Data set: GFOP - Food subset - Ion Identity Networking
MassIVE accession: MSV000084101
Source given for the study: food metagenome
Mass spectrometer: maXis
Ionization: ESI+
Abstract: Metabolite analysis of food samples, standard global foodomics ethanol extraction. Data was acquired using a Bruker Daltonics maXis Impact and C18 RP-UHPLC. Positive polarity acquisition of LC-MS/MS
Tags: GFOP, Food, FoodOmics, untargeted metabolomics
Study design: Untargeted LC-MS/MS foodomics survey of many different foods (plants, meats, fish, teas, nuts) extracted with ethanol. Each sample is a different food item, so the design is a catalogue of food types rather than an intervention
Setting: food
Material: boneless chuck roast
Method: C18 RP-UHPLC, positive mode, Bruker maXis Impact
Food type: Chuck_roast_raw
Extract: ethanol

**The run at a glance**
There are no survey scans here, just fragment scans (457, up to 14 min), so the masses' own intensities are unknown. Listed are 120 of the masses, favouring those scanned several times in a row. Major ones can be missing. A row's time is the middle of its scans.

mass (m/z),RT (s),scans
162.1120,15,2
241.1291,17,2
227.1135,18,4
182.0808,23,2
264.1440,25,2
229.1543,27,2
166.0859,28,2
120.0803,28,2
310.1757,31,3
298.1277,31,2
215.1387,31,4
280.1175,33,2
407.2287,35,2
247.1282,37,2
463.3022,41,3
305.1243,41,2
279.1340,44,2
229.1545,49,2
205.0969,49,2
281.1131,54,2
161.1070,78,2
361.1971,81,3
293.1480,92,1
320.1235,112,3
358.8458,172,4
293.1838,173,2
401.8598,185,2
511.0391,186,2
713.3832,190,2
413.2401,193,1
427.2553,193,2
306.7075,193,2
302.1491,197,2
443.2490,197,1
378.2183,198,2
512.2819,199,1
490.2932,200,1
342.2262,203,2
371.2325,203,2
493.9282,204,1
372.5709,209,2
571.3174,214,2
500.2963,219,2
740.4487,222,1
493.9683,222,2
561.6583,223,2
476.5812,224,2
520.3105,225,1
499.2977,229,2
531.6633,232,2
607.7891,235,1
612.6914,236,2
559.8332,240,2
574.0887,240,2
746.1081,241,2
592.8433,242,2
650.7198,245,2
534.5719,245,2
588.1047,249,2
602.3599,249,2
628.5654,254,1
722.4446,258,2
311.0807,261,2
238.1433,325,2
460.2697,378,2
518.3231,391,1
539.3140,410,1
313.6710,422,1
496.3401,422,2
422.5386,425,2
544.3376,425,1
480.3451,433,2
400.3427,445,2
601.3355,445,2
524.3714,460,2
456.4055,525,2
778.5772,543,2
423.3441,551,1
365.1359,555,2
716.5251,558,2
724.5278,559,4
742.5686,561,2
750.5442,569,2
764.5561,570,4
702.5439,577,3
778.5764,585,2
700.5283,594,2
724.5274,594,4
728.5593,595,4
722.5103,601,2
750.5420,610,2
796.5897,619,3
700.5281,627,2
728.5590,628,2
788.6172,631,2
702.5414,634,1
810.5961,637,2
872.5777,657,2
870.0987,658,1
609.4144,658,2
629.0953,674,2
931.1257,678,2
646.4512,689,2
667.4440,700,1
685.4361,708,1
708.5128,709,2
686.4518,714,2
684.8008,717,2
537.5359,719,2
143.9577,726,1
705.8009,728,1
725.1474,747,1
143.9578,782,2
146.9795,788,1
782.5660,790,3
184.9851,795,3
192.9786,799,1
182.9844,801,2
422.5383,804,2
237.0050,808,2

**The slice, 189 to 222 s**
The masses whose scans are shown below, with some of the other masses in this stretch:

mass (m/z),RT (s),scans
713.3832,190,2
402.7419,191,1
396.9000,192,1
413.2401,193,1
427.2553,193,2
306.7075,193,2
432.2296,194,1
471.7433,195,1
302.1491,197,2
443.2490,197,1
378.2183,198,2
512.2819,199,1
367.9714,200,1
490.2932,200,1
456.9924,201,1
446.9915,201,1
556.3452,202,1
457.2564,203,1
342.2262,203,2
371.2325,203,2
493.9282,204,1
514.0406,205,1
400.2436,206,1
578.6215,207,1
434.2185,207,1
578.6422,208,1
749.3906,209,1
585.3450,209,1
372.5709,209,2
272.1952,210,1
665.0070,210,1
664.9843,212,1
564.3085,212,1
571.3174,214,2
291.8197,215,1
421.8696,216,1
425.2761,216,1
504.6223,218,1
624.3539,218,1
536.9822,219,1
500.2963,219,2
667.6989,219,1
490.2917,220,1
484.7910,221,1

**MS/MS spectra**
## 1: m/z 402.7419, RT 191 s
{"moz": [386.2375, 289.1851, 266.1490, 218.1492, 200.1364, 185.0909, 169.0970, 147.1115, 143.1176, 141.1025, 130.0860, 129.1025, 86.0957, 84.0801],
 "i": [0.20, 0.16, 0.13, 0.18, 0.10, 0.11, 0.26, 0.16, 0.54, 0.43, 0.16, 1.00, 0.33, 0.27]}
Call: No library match. No confident formula. Fragments with one fitting formula: 147.1115 C6H15N2O2+, 141.1025 C7H13N2O+, 129.1025 C6H13N2O+, 86.0957 C5H12N+, 84.0801 C5H10N+.

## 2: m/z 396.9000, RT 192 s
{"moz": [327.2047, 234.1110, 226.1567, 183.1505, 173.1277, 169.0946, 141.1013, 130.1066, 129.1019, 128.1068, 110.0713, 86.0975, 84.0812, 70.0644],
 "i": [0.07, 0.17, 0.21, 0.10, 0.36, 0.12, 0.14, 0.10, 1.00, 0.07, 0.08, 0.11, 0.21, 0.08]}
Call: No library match. No confident formula. Fragments with one fitting formula: 84.0812 C5H10N+, 70.0644 C4H8N+.

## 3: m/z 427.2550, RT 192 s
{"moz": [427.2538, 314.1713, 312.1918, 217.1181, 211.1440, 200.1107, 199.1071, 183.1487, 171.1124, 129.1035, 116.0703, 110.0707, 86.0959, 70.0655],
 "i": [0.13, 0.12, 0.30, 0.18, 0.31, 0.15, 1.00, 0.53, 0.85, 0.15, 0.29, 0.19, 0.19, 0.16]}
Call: C20H35N4O6+; most likely C20H34N4O6 as [M+H]+. No structure assigned. Likely class: Polypeptides.
Structure candidates for C20H34N4O6 [M+H]+, most likely first: 0.07 CCC(C)C(NC(=O)C1CCCN1C(=O)C(N)C(C)O)C(=O)N1CCCC1C(=O)O (in silico) | 0.06 CC(C)CC(NC(=O)C1CCCN1C(=O)C(N)C(C)O)C(=O)N1CCCC1C(=O)O (in silico) | 0.87 not listed
Assigned peaks: 70.0655 C4H8N+ | 86.0959 C5H12N+ | 110.0707 C5H8N3+ | 116.0703 C5H10NO2+ | 171.1124 C8H15N2O2+ | 183.1487 C10H19N2O+ | 199.1071 C9H15N2O3+ | 211.1440 C11H19N2O2+ | 217.1181 C9H17N2O4+ | 312.1918 C15H26N3O4+ loss of C5H9NO2 | 427.2538 precursor

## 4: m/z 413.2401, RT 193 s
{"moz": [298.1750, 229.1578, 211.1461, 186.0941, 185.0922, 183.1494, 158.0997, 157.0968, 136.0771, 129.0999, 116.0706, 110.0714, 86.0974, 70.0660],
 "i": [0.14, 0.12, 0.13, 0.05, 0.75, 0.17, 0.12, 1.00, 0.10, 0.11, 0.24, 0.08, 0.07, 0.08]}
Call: C19H33N4O6+; most likely C19H32N4O6 as [M+H]+. No structure assigned. Likely class: Polypeptides.
Structure candidates for C19H32N4O6 [M+H]+, most likely first: 0.08 CC(C)CC(NC(=O)C1CCCN1C(=O)C(N)CO)C(=O)N1CCCC1C(=O)O (in silico) | 0.08 CCC(C)C(NC(=O)C1CCCN1C(=O)C(N)CO)C(=O)N1CCCC1C(=O)O (in silico) | 0.84 not listed
Assigned peaks: 70.0660 C4H8N+ | 110.0714 C5H8N3+ | 116.0706 C5H10NO2+ | 157.0968 C7H13N2O2+ | 183.1494 C10H19N2O+ | 185.0922 C8H13N2O3+ | 211.1461 C16H19+ | 229.1578 C16H21O+ loss of C3H12N4O5 | 298.1750 C14H24N3O4+ loss of C5H9NO2

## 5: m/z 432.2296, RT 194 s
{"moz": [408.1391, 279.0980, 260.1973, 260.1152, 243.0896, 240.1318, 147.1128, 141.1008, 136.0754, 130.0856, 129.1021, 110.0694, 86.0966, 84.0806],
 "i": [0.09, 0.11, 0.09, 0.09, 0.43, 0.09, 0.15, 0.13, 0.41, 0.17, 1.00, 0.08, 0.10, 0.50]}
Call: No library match. No confident formula. Fragments with one fitting formula: 86.0966 C5H12N+, 84.0806 C5H10N+.

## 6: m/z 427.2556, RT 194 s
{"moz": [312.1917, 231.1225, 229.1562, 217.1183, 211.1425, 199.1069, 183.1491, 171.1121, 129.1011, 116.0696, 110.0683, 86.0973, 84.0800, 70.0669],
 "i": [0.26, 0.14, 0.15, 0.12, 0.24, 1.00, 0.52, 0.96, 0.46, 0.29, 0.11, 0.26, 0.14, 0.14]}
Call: C20H35N4O6+; most likely C20H34N4O6 as [M+H]+. No structure assigned. Likely class: Polypeptides.
Structure candidates for C20H34N4O6 [M+H]+, most likely first: 0.07 CCC(C)C(NC(=O)C1CCCN1C(=O)C(N)C(C)O)C(=O)N1CCCC1C(=O)O (in silico) | 0.06 CC(C)CC(NC(=O)C1CCCN1C(=O)C(N)C(C)O)C(=O)N1CCCC1C(=O)O (in silico) | 0.87 not listed
Assigned peaks: 84.0800 C5H10N+ | 86.0973 C5H12N+ | 116.0696 C5H10NO2+ | 129.1011 C6H13N2O+ | 171.1121 C8H15N2O2+ | 183.1491 C10H19N2O+ | 199.1069 C9H15N2O3+ | 211.1425 C11H19N2O2+ | 217.1183 C9H17N2O4+ | 312.1917 C15H26N3O4+ loss of C5H9NO2

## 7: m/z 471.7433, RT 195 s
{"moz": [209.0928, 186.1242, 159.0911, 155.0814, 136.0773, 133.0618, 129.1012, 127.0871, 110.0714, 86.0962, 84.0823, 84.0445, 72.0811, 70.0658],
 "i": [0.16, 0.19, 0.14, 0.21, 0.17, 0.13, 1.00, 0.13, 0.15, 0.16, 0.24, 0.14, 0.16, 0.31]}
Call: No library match. No confident formula. Fragments with one fitting formula: 159.0911 C10H11N2+, 127.0871 C6H11N2O+, 86.0962 C5H12N+, 84.0445 C4H6NO+, 72.0811 C4H10N+, 70.0658 C4H8N+.

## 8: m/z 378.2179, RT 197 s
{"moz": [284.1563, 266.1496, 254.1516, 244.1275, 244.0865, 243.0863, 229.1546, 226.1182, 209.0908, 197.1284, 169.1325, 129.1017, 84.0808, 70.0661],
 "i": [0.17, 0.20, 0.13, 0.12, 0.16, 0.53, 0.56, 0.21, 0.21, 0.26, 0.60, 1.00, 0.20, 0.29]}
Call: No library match. No confident formula. Fragments with one fitting formula: 84.0808 C5H10N+, 70.0661 C4H8N+.

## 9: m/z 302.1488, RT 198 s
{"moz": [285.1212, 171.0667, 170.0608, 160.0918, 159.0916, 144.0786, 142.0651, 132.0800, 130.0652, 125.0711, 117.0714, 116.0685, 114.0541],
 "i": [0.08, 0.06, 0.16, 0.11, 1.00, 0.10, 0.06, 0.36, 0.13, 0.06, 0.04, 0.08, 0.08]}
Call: [M+H]+ of C16H19N3O3; probably trp-pro, NC(Cc1c[nH]c2ccccc12)C(=O)N1CCCC1C(=O)O or a near isomer. Likely class: Carboxylic acids and derivatives.
Assigned peaks: 114.0541 C5H8NO2+ loss of C11H12N2O | 125.0711 C6H9N2O+ loss of C10H11NO2 | 130.0652 C9H8N+ loss of C7H12N2O3 | 132.0800 C9H10N+ loss of C7H10N2O3 | 142.0651 C10H8N+ loss of C6H12N2O3 | 159.0916 C10H11N2+ loss of C6H9NO3 | 285.1212 C16H17N2O3+ loss of NH3

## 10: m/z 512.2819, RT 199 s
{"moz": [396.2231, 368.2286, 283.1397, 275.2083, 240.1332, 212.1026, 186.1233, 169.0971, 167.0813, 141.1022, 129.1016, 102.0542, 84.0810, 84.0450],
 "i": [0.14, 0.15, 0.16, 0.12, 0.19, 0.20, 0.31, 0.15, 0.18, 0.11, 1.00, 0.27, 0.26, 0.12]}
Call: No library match. No confident formula. Fragments with one fitting formula: 102.0542 C4H8NO2+, 84.0810 C5H10N+, 84.0450 C4H6NO+.

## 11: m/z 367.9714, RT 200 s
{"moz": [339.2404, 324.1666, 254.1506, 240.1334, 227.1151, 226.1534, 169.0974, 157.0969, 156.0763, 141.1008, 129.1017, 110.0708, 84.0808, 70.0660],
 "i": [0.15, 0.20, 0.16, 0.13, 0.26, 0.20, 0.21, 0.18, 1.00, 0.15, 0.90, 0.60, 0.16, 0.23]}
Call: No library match. No confident formula. Fragments with one fitting formula: 84.0808 C5H10N+, 70.0660 C4H8N+.

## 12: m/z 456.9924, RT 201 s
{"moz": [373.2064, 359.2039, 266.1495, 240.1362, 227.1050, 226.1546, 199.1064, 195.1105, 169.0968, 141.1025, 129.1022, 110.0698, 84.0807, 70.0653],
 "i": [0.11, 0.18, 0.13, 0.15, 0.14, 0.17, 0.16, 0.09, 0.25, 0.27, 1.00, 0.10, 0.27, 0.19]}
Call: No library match. No confident formula. Fragments with one fitting formula: 141.1025 C7H13N2O+, 84.0807 C5H10N+, 70.0653 C4H8N+.

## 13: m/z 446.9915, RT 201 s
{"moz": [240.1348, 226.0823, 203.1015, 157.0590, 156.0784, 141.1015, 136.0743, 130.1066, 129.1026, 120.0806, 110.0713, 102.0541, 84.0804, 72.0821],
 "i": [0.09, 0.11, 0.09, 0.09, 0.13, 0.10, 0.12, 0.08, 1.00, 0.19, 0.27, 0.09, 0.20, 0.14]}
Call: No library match. No confident formula. Fragments with one fitting formula: 129.1026 C6H13N2O+, 120.0806 C8H10N+, 102.0541 C4H8NO2+, 84.0804 C5H10N+.

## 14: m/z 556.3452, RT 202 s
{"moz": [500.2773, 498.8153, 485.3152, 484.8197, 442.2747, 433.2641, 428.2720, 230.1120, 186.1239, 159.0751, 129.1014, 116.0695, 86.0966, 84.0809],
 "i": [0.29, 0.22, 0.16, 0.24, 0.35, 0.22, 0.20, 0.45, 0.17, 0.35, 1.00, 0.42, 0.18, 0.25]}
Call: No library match. No confident formula. Fragments with one fitting formula: 116.0695 C5H10NO2+, 86.0966 C5H12N+, 84.0809 C5H10N+.

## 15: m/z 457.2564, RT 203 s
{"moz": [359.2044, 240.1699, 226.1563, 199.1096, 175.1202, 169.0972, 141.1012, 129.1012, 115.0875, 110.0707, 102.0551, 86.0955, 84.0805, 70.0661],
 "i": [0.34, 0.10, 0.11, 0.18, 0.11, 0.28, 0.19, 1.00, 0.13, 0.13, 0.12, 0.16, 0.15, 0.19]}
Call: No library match. No confident formula. Fragments with one fitting formula: 102.0551 C4H8NO2+, 86.0955 C5H12N+, 84.0805 C5H10N+, 70.0661 C4H8N+.

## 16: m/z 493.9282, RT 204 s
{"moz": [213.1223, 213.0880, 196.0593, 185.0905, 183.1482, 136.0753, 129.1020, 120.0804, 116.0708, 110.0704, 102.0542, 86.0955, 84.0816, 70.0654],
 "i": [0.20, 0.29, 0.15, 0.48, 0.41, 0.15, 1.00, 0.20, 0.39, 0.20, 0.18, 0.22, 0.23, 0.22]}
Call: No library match. No confident formula. Fragments with one fitting formula: 120.0804 C8H10N+, 116.0708 C5H10NO2+, 110.0704 C5H8N3+, 102.0542 C4H8NO2+, 86.0955 C5H12N+, 84.0816 C5H10N+, 70.0654 C4H8N+.

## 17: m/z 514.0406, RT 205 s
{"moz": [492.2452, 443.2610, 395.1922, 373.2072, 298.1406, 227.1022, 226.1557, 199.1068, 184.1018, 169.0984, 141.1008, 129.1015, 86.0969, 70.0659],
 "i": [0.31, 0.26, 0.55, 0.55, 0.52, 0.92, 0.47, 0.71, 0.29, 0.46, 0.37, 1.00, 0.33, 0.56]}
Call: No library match. No confident formula. Fragments with one fitting formula: 86.0969 C5H12N+, 70.0659 C4H8N+.

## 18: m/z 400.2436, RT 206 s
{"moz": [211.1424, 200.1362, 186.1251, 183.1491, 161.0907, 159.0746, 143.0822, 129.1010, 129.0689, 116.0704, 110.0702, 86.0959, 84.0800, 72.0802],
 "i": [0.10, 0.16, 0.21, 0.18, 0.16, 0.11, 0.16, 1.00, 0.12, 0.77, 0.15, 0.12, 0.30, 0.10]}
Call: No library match. No confident formula. Fragments with one fitting formula: 161.0907 C6H13N2O3+, 116.0704 C5H10NO2+, 86.0959 C5H12N+, 84.0800 C5H10N+, 72.0802 C4H10N+.

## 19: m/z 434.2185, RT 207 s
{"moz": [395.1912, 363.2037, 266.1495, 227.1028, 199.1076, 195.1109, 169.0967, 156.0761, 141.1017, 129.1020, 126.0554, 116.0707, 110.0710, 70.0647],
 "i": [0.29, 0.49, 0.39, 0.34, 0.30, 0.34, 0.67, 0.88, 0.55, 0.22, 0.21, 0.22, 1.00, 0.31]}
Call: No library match. No confident formula. Fragments with one fitting formula: 126.0554 C6H8NO2+, 116.0707 C5H10NO2+, 70.0647 C4H8N+.

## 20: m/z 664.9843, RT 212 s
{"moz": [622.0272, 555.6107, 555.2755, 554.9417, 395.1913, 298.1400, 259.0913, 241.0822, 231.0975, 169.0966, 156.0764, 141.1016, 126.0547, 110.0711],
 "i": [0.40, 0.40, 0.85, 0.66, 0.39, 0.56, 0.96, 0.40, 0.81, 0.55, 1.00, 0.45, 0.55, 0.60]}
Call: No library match. No confident formula.

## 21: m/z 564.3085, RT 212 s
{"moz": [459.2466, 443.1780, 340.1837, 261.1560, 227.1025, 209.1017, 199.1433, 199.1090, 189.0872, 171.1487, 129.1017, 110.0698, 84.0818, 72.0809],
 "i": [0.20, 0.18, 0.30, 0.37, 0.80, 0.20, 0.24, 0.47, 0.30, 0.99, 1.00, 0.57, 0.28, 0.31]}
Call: Best ion formula, uncertain: C28H48NNaO7P+. This spectrum alone may not be enough to confirm it.

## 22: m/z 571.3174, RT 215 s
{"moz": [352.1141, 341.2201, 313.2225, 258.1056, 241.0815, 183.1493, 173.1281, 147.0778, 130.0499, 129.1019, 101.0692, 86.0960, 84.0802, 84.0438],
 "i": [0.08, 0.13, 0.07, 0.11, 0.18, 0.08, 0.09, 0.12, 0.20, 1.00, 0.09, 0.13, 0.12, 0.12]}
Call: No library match. No confident formula. Fragments with one fitting formula: 130.0499 C5H8NO3+, 86.0960 C5H12N+, 84.0802 C5H10N+, 84.0438 C4H6NO+.

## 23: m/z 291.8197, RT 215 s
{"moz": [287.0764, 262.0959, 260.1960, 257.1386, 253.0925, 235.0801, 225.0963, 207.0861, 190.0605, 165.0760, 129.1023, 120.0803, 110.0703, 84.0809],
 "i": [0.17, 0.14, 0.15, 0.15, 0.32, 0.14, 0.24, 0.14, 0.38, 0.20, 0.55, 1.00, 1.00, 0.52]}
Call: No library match. No confident formula. Fragments with one fitting formula: 84.0809 C5H10N+.

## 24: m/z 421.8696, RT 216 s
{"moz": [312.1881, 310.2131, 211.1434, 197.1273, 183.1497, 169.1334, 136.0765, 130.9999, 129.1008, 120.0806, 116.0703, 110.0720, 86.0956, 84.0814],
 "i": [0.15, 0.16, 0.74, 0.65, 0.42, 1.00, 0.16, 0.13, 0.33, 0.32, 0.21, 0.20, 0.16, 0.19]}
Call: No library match. No confident formula. Fragments with one fitting formula: 120.0806 C8H10N+, 116.0703 C5H10NO2+, 86.0956 C5H12N+, 84.0814 C5H10N+.

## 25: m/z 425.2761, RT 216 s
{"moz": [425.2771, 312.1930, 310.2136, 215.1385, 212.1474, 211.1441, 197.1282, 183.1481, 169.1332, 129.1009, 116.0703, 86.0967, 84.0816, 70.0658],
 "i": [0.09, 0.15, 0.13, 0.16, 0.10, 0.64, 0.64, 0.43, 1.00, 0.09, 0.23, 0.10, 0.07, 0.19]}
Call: C21H37N4O5+; most likely C21H36N4O5 as [M+H]+. No structure assigned.
Structure candidates for C21H36N4O5 [M+H]+, most likely first: 0.14 CC(C)CC(N)C(=O)N1CCCC1C(=O)NC(C(=O)N1CCCC1C(=O)O)C(C)C (in silico) | 0.04 CCC(C)C(N)C(=O)N1CCCC1C(=O)NC(C(=O)N1CCCC1C(=O)O)C(C)C (in silico) | 0.82 not listed
Assigned peaks: 70.0658 C4H8N+ | 84.0816 C5H10N+ | 86.0967 C5H12N+ | 116.0703 C5H10NO2+ | 129.1009 C6H13N2O+ | 169.1332 C9H17N2O+ | 183.1481 C10H19N2O+ | 197.1282 C10H17N2O2+ | 211.1441 C11H19N2O2+ | 215.1385 C10H19N2O3+ | 425.2771 precursor

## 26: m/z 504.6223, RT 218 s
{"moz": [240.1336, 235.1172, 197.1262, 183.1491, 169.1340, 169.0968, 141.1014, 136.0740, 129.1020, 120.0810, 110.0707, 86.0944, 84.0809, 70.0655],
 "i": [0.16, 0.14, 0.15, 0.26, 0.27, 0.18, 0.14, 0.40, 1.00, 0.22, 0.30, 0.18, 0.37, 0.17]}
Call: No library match. No confident formula. Fragments with one fitting formula: 169.1340 C9H17N2O+, 120.0810 C8H10N+, 84.0809 C5H10N+, 70.0655 C4H8N+.

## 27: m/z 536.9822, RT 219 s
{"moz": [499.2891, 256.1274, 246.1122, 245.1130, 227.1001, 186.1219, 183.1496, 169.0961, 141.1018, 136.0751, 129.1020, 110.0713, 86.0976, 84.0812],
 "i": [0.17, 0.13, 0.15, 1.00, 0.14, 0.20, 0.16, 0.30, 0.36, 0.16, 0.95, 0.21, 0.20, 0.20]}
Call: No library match. No confident formula. Fragments with one fitting formula: 84.0812 C5H10N+.

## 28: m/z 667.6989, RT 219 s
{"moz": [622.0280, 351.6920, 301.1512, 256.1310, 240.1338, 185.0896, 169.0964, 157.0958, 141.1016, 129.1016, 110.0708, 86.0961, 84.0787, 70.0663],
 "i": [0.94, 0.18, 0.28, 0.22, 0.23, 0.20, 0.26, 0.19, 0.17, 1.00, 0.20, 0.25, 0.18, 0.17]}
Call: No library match. No confident formula. Fragments with one fitting formula: 86.0961 C5H12N+.

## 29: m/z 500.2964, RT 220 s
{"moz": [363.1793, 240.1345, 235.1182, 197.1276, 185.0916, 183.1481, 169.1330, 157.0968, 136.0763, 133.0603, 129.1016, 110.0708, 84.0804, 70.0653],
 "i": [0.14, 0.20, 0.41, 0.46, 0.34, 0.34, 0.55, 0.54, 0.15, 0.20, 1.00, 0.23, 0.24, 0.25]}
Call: Best ion formula, uncertain: C29H42NO6+. This spectrum alone may not be enough to confirm it. Much of the strong signal is not assigned to this ion.

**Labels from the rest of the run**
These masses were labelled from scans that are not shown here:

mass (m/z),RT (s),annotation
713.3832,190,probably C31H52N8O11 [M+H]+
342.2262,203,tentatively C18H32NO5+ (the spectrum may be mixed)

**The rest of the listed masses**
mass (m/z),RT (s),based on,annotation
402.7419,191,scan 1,no label
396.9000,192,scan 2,no label
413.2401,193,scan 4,probably C19H32N4O6 [M+H]+
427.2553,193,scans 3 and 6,probably C20H34N4O6 [M+H]+
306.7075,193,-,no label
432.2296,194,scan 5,no label
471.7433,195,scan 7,no label
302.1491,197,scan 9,"likely trp-pro or an isomer, C16H19N3O3 [M+H]+"
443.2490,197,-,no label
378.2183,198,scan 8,no label
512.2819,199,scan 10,no label
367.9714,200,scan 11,no label
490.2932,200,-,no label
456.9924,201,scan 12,no label
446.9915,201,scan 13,no label
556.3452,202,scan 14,no label
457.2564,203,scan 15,no label
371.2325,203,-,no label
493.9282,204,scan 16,no label
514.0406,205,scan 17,no label
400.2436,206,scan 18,no label
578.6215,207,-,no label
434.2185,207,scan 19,no label
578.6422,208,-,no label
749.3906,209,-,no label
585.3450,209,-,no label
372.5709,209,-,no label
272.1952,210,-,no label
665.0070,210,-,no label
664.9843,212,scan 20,no label
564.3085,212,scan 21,tentatively C28H48NNaO7P+
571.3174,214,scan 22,no label
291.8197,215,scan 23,no label
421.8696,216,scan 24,no label
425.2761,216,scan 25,probably C21H36N4O5 [M+H]+
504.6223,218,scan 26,no label
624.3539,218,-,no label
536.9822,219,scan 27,no label
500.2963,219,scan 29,tentatively C29H42NO6+ (the spectrum may be mixed)
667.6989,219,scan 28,no label
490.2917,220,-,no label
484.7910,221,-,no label